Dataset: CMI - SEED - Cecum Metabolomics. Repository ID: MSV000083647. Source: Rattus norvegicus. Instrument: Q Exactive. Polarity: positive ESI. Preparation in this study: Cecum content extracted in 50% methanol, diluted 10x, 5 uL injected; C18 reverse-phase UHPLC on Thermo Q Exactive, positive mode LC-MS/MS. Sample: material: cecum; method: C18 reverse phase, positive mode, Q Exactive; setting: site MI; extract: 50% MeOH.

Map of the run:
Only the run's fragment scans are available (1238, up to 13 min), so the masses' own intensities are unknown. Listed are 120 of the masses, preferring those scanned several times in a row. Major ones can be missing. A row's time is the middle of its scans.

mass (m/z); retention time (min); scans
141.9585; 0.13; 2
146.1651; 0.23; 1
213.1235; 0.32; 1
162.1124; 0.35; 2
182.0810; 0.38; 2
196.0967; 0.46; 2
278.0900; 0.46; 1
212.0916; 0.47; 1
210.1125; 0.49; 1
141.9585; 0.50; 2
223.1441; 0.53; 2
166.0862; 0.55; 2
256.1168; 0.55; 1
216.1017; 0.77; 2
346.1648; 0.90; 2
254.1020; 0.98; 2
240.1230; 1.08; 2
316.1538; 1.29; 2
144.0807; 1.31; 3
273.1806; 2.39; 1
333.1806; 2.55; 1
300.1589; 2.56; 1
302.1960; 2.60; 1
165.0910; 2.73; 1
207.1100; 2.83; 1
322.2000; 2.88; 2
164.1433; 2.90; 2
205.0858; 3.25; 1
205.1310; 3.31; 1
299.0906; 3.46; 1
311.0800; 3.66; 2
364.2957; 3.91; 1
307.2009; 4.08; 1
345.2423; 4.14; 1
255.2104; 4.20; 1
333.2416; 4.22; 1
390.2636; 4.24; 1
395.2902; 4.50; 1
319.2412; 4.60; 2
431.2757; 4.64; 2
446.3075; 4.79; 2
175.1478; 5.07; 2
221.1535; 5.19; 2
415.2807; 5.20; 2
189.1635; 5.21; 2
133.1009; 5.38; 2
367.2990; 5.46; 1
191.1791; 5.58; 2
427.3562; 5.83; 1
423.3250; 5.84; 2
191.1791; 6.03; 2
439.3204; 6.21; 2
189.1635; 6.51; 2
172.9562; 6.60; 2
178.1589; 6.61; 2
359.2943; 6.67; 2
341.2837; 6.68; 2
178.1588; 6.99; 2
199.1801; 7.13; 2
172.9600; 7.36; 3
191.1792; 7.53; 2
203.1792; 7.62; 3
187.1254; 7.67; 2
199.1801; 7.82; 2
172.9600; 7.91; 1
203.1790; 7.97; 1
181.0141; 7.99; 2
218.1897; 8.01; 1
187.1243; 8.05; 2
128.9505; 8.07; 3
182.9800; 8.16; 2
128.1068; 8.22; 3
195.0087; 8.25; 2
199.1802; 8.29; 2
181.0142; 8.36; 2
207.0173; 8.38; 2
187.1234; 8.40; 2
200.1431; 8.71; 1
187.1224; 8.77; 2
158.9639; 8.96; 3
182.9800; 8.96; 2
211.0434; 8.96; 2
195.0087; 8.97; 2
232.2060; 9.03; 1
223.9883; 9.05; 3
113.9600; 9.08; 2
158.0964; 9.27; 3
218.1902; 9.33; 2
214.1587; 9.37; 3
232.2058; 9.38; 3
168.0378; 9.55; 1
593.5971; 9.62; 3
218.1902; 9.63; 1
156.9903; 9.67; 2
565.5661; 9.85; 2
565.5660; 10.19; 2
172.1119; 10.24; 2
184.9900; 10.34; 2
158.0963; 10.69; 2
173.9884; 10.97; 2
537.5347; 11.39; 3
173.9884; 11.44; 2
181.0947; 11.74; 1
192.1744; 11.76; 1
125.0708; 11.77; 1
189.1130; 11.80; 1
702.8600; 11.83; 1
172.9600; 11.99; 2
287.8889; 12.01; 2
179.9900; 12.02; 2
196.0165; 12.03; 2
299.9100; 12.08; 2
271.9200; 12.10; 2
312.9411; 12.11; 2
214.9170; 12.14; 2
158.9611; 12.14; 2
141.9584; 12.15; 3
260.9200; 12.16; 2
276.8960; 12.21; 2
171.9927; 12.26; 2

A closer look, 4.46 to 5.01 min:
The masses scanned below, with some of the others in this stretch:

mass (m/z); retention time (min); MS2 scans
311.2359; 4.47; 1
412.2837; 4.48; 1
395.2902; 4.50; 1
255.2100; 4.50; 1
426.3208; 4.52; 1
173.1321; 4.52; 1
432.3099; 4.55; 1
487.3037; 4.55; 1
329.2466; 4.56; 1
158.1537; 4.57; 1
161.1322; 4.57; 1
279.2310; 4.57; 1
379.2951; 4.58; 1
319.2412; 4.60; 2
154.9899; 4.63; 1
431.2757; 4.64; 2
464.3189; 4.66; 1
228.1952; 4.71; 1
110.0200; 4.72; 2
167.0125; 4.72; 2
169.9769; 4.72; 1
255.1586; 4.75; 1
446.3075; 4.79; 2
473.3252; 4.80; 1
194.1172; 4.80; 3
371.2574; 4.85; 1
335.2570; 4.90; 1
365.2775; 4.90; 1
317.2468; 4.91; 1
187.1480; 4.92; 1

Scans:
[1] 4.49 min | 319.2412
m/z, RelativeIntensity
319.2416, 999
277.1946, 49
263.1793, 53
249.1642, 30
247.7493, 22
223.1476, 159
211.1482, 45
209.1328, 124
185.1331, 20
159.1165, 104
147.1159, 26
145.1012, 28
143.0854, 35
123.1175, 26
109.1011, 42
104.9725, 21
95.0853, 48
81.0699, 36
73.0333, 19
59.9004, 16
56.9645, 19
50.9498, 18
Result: Tentative composition C24H31+. (p = 0.77).
Peak formulas, by exact mass: m/z 319.2416 precursor | m/z 277.1946 C21H25+ (C3H6 lost) | m/z 263.1793 C20H23+ (C4H8 lost) | m/z 249.1642 C19H21+ (C5H10 lost) | m/z 223.1476 C17H19+ (C7H12 lost) | m/z 211.1482 C16H19+ | m/z 209.1328 C16H17+ | m/z 185.1331 C14H17+ | m/z 159.1165 C12H15+ | m/z 147.1159 C11H15+ | m/z 145.1012 C11H13+ | m/z 143.0854 C11H11+ | m/z 123.1175 C9H15+ | m/z 109.1011 C8H13+ | m/z 95.0853 C7H11+ | m/z 81.0699 C6H9+

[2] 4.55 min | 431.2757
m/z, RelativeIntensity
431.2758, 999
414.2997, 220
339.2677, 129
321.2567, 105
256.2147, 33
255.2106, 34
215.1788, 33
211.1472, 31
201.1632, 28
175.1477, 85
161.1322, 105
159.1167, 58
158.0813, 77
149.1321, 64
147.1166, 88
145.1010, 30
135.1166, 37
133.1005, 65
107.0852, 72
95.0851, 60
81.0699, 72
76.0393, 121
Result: Tentative composition C24H40NaO5+. (p = 0.89).
Peak formulas, by exact mass: m/z 431.2758 precursor | m/z 339.2677 C24H35O+ | m/z 255.2106 C19H27+ | m/z 215.1788 C16H23+ | m/z 211.1472 C16H19+ | m/z 201.1632 C15H21+ | m/z 175.1477 C13H19+ | m/z 161.1322 C12H17+ | m/z 159.1167 C12H15+ | m/z 149.1321 C11H17+ | m/z 147.1166 C11H15+ | m/z 145.1010 C11H13+ | m/z 135.1166 C10H15+ | m/z 133.1005 C10H13+ | m/z 107.0852 C8H11+ | m/z 95.0851 C7H11+ | m/z 81.0699 C6H9+

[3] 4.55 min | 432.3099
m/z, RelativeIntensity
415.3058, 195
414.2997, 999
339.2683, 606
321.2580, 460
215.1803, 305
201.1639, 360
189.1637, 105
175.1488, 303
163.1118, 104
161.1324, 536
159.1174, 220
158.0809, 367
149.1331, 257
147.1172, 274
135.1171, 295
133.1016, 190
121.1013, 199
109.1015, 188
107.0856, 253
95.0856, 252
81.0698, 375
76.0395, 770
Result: Putatively Glycoursodeoxycholic acid (C26H43NO5, [M+H-H2O]+): CC(CCC(=O)NCC(=O)O)C1CCC2C3C(O)CC4CC(O)CCC4(C)C3CCC12C. Belongs to Lipids and lipid-like molecules > Steroids and steroid derivatives.
Peak formulas, by exact mass: m/z 414.2997 C26H40NO3+ (H2O lost) | m/z 339.2683 C24H35O+ (C2H7NO3 lost) | m/z 321.2580 C24H33+ | m/z 201.1639 C15H21+ | m/z 189.1637 C14H21+ | m/z 175.1488 C13H19+ | m/z 163.1118 C11H15O+ | m/z 161.1324 C12H17+ | m/z 159.1174 C12H15+ | m/z 158.0809 C7H12NO3+ (piece *C(C)CCC(=O)NCC(=O)O) | m/z 149.1331 C11H17+ | m/z 147.1172 C11H15+ | m/z 135.1171 C10H15+ | m/z 133.1016 C10H13+ | m/z 121.1013 C9H13+ | m/z 109.1015 C8H13+ | m/z 107.0856 C8H11+ | m/z 95.0856 C7H11+ | m/z 81.0698 C6H9+ | m/z 76.0395 C2H6NO2+

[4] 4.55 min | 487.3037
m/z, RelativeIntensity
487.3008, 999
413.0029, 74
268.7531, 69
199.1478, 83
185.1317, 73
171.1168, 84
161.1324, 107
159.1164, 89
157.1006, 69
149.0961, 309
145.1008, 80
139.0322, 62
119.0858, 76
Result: Candidate ion formulas, none certain: C29H43O6+ 0.65. If C29H43O6+: fragments: 199.1478 C15H19+, 185.1317 C14H17+, 171.1168 C13H15+, 161.1324 C12H17+, 159.1164 C12H15+, 157.1006 C12H13+, 149.0961 C10H13O+, 145.1008 C11H13+, 119.0858 C9H11+.

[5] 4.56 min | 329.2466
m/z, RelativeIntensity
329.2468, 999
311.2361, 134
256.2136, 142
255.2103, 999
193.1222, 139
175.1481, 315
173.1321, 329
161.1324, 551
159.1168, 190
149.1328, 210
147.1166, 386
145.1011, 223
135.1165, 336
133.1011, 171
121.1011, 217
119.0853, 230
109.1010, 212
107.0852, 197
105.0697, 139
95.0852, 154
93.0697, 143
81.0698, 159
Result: The ion is C22H33O2+. (p = 1.00). Likely class: Steroids and steroid derivatives.
Peak formulas, by exact mass: m/z 329.2468 precursor | m/z 311.2361 C22H31O+ (H2O lost) | m/z 255.2103 C19H27+ (C3H6O2 lost) | m/z 193.1222 C12H17O2+ | m/z 175.1481 C13H19+ | m/z 173.1321 C13H17+ | m/z 161.1324 C12H17+ | m/z 159.1168 C12H15+ | m/z 149.1328 C11H17+ | m/z 147.1166 C11H15+ | m/z 145.1011 C11H13+ | m/z 135.1165 C10H15+ | m/z 133.1011 C10H13+ | m/z 121.1011 C9H13+ | m/z 119.0853 C9H11+ | m/z 109.1010 C8H13+ | m/z 107.0852 C8H11+ | m/z 105.0697 C8H9+ | m/z 95.0852 C7H11+ | m/z 93.0697 C7H9+ | m/z 81.0698 C6H9+

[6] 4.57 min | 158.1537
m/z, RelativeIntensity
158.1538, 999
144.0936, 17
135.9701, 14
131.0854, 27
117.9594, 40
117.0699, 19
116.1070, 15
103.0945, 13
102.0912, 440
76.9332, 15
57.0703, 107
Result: C9H20NO+; most likely C9H19NO as [M+H]+. No structure assigned. This scan alone may not settle the call. (p = 0.93).
Peak formulas, by exact mass: m/z 158.1538 precursor | m/z 102.0912 C5H12NO+ (C4H8 lost) | m/z 57.0703 C4H9+

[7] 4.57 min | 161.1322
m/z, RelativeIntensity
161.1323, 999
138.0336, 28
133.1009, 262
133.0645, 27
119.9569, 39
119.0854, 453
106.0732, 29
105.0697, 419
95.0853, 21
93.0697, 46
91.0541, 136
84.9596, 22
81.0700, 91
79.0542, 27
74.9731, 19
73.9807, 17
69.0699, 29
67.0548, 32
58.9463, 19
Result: The ion is C12H17+. May be an in-source fragment. (p = 0.99).
Peak formulas, by exact mass: m/z 161.1323 precursor | m/z 133.1009 C10H13+ (C2H4 lost) | m/z 119.0854 C9H11+ (C3H6 lost) | m/z 105.0697 C8H9+ (C4H8 lost) | m/z 95.0853 C7H11+ (C5H6 lost) | m/z 93.0697 C7H9+ (C5H8 lost) | m/z 91.0541 C7H7+ (C5H10 lost) | m/z 81.0700 C6H9+ (C6H8 lost) | m/z 79.0542 C6H7+ (C6H10 lost) | m/z 69.0699 C5H9+ (C7H8 lost) | m/z 67.0548 C5H7+ (C7H10 lost)

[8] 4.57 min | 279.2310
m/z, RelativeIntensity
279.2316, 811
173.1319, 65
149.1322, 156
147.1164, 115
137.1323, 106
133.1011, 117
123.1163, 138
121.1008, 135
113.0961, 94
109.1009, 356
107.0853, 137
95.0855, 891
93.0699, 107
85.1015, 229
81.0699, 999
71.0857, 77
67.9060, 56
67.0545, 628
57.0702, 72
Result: The ion is C18H31O2+. (p = 1.00). Likely class: Fatty Acyls.
Peak formulas, by exact mass: m/z 279.2316 precursor | m/z 149.1322 C11H17+ | m/z 147.1164 C11H15+ | m/z 137.1323 C10H17+ | m/z 133.1011 C10H13+ | m/z 123.1163 C9H15+ | m/z 121.1008 C9H13+ | m/z 113.0961 C7H13O+ | m/z 109.1009 C8H13+ | m/z 107.0853 C8H11+ | m/z 95.0855 C7H11+ | m/z 93.0699 C7H9+ | m/z 85.1015 C6H13+ | m/z 81.0699 C6H9+ | m/z 71.0857 C5H11+ | m/z 67.0545 C5H7+ | m/z 57.0702 C4H9+

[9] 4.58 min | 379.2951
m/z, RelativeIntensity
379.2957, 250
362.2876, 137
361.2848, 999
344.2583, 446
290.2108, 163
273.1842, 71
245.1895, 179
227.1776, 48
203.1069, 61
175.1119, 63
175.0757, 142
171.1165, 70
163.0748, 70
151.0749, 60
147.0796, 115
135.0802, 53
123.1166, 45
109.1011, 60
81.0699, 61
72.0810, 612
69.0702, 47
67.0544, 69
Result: C22H39N2O3+; most likely C22H38N2O3 as [M+H]+. No structure assigned. (p = 0.89).
Peak formulas, by exact mass: m/z 379.2957 precursor | m/z 361.2848 C22H37N2O2+ (H2O lost) | m/z 344.2583 C22H34NO2+ (H2O + NH3 lost) | m/z 290.2108 C18H28NO2+ (C4H11NO lost) | m/z 245.1895 C17H25O+ | m/z 203.1069 C13H15O2+ | m/z 175.1119 C12H15O+ | m/z 175.0757 C11H11O2+ | m/z 171.1165 C13H15+ | m/z 163.0748 C10H11O2+ | m/z 151.0749 C9H11O2+ | m/z 147.0796 C10H11O+ | m/z 135.0802 C9H11O+ | m/z 123.1166 C9H15+ | m/z 109.1011 C8H13+ | m/z 81.0699 C6H9+ | m/z 72.0810 C4H10N+ | m/z 69.0702 C5H9+ | m/z 67.0544 C5H7+

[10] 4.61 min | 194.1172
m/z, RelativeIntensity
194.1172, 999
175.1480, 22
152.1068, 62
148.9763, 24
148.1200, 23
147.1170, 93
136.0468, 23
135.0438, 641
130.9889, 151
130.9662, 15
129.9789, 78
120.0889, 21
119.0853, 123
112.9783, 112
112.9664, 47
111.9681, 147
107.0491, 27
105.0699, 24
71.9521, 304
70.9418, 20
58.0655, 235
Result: C11H16NO2+; most likely C11H16NO2 as [M]+. No structure assigned. (p = 0.80).
Peak formulas, by exact mass: m/z 194.1172 precursor | m/z 152.1068 C9H14NO+ (C2H2O lost) | m/z 135.0438 C8H7O2+ (C3H9N lost) | m/z 119.0853 C9H11+ (C2H5NO2 lost) | m/z 107.0491 C7H7O+ (C4H9NO lost) | m/z 58.0655 C3H8N+
Structure candidates for C11H16NO2 [M]+, most likely first: (4-carboxyphenyl)methyl-trimethylazanium, C[N+](C)(C)Cc1ccc(C(=O)O)cc1 (48%) | (3-carboxyphenyl)methyl-trimethylazanium, C[N+](C)(C)Cc1cccc(C(=O)O)c1 (3%) | something else (49%)

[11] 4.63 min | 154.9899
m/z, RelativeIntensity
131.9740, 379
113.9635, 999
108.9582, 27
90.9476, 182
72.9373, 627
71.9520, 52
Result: Likely inorganic or metal-containing ion. (p = 0.80)

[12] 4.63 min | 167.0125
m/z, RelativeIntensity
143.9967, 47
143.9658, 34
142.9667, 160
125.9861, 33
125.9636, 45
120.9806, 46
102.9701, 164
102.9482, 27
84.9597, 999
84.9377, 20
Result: Likely inorganic or metal-containing ion. (p = 0.80)

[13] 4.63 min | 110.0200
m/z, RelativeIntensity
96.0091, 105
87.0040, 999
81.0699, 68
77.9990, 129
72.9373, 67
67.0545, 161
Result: No annotation.

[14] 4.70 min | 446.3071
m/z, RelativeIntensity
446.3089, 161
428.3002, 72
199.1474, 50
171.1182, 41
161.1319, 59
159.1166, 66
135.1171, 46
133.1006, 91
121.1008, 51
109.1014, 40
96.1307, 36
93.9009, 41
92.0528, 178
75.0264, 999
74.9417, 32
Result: Tentative composition C27H44NO2S+. (p = 0.72).
Peak formulas, by exact mass: m/z 446.3089 precursor | m/z 199.1474 C15H19+ | m/z 161.1319 C12H17+ | m/z 159.1166 C12H15+ | m/z 135.1171 C10H15+ | m/z 133.1006 C10H13+ | m/z 121.1008 C9H13+ | m/z 109.1014 C8H13+ | m/z 92.0528 C3H10NS+ | m/z 75.0264 C3H7S+
Structure candidates, most likely first: CSCCNC(=O)CCC(C)C1CCC2C3C(O)C(O)C4CC(O)CCC4(C)C3CCC12C as [M+H-2H2O]+ (17%) | CSCCNC(=O)CCC(C)C1CCC2C3C(O)CC4CC(=O)CCC4(C)C3CCC12C as [M+H-H2O]+ (in silico) (6%) | something else (77%)

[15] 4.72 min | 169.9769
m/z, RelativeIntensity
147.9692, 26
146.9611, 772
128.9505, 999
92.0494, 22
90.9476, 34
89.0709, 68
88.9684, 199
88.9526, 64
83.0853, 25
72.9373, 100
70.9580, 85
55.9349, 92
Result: Likely inorganic or metal-containing ion. (p = 0.80)

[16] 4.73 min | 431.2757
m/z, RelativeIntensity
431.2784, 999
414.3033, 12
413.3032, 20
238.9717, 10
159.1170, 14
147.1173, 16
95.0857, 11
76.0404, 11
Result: The ion is C24H40NaO5+. This scan alone may not settle the call.

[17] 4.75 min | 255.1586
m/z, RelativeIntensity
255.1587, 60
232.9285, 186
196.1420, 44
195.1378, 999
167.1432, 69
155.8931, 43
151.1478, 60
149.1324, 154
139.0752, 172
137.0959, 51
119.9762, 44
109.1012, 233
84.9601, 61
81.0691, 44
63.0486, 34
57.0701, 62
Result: C14H23O4+; most likely C14H22O4 as [M+H]+. No structure assigned. (p = 0.89).
Peak formulas, by exact mass: m/z 255.1587 precursor | m/z 195.1378 C12H19O2+ (C2H4O2 lost) | m/z 167.1432 C11H19O+ (C3H4O3 lost) | m/z 151.1478 C11H19+ | m/z 149.1324 C11H17+ | m/z 139.0752 C8H11O2+ | m/z 137.0959 C9H13O+ | m/z 109.1012 C8H13+ | m/z 81.0691 C6H9+ | m/z 57.0701 C4H9+

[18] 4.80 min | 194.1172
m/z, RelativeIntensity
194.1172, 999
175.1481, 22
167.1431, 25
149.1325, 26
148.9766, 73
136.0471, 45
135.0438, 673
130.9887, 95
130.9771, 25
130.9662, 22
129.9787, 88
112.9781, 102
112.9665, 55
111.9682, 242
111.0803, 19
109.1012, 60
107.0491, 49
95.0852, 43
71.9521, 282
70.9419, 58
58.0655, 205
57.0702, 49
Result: C11H16NO2+; most likely C11H16NO2 as [M]+. No structure assigned.

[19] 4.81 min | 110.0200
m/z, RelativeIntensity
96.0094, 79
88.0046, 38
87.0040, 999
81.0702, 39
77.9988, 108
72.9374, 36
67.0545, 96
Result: Likely inorganic or metal-containing ion. This scan alone may not settle the call. (p = 0.90)

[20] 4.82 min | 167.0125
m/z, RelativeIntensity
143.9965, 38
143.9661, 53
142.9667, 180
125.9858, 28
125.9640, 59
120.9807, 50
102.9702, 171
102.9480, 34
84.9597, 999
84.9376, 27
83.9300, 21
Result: Likely inorganic or metal-containing ion. (p = 0.80)

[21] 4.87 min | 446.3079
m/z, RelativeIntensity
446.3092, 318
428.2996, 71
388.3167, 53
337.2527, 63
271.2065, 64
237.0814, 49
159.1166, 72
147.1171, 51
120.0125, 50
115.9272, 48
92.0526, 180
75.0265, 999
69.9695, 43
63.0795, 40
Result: Tentative composition C27H44NO2S+. (p = 0.51).
Peak formulas, by exact mass: m/z 446.3092 precursor | m/z 428.2996 C27H42NOS+ (H2O lost) | m/z 337.2527 C24H33O+ | m/z 271.2065 C19H27O+ | m/z 159.1166 C12H15+ | m/z 147.1171 C11H15+ | m/z 92.0526 C3H10NS+ | m/z 75.0265 C3H7S+
Structure candidates for C27H45NO3S [M+H-H2O]+, most likely first: CSCCNC(=O)CCC(C)C1CCC2C3C(=O)CC4CC(O)CCC4(C)C3CCC12C (in silico) (14%) | something else (86%)

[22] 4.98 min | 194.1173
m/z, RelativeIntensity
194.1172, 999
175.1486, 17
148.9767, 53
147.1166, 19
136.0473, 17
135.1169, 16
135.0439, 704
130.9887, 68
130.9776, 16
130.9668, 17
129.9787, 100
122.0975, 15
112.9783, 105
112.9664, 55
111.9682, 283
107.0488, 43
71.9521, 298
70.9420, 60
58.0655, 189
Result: C11H16NO2+; most likely C11H16NO2 as [M]+. No structure assigned. (p = 0.81).
Peak formulas, by exact mass: m/z 194.1172 precursor | m/z 135.0439 C8H7O2+ (C3H9N lost) | m/z 107.0488 C7H7O+ (C4H9NO lost) | m/z 58.0655 C3H8N+
Structure candidates for C11H16NO2 [M]+, most likely first: (4-carboxyphenyl)methyl-trimethylazanium, C[N+](C)(C)Cc1ccc(C(=O)O)cc1 (48%) | (3-carboxyphenyl)methyl-trimethylazanium, C[N+](C)(C)Cc1cccc(C(=O)O)c1 (3%) | something else (49%)

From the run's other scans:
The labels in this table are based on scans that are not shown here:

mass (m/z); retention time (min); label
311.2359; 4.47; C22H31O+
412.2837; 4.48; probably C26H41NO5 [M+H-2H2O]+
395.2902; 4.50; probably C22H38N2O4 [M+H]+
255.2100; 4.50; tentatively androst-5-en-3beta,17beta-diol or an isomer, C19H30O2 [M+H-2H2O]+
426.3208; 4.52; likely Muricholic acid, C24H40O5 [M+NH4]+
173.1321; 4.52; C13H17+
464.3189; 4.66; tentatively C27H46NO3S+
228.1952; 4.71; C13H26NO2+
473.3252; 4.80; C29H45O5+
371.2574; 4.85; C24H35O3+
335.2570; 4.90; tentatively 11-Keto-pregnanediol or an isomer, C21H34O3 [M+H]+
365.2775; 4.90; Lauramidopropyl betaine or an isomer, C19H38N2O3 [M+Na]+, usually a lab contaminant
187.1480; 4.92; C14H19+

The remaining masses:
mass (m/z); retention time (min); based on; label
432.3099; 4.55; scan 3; putatively Glycoursodeoxycholic acid, C26H43NO5 [M+H-H2O]+
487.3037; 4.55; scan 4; no label
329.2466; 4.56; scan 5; C22H33O2+
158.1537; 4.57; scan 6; probably C9H19NO [M+H]+
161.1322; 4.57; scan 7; C12H17+
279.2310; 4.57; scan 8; C18H31O2+
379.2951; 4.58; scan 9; probably C22H38N2O3 [M+H]+
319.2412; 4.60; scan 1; tentatively C24H31+
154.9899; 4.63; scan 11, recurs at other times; probably an inorganic or metal-containing ion (perhaps background, or a peak's tail)
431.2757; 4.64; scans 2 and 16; tentatively C24H40NaO5+
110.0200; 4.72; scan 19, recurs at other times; probably an inorganic or metal-containing ion (perhaps background, or a peak's tail)
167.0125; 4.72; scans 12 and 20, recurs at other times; probably an inorganic or metal-containing ion (perhaps background, or a peak's tail)
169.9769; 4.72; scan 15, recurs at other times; probably an inorganic or metal-containing ion (perhaps background, or a peak's tail)
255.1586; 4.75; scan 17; probably C14H22O4 [M+H]+
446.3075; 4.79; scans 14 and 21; tentatively C27H44NO2S+
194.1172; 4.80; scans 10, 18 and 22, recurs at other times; probably C11H16NO2 [M]+ (perhaps background, or a peak's tail)
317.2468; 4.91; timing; probably [M+H-H2O]+ of the molecule that gives 335.2570 (tentatively 11-Keto-pregnanediol or an isomer)

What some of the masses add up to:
- At 4.90 min, 2 masses probably come from one molecule, tentatively 11-Keto-pregnanediol or an isomer (C21H34O3): 335.2570 [M+H]+ and 317.2468 [M+H-H2O]+.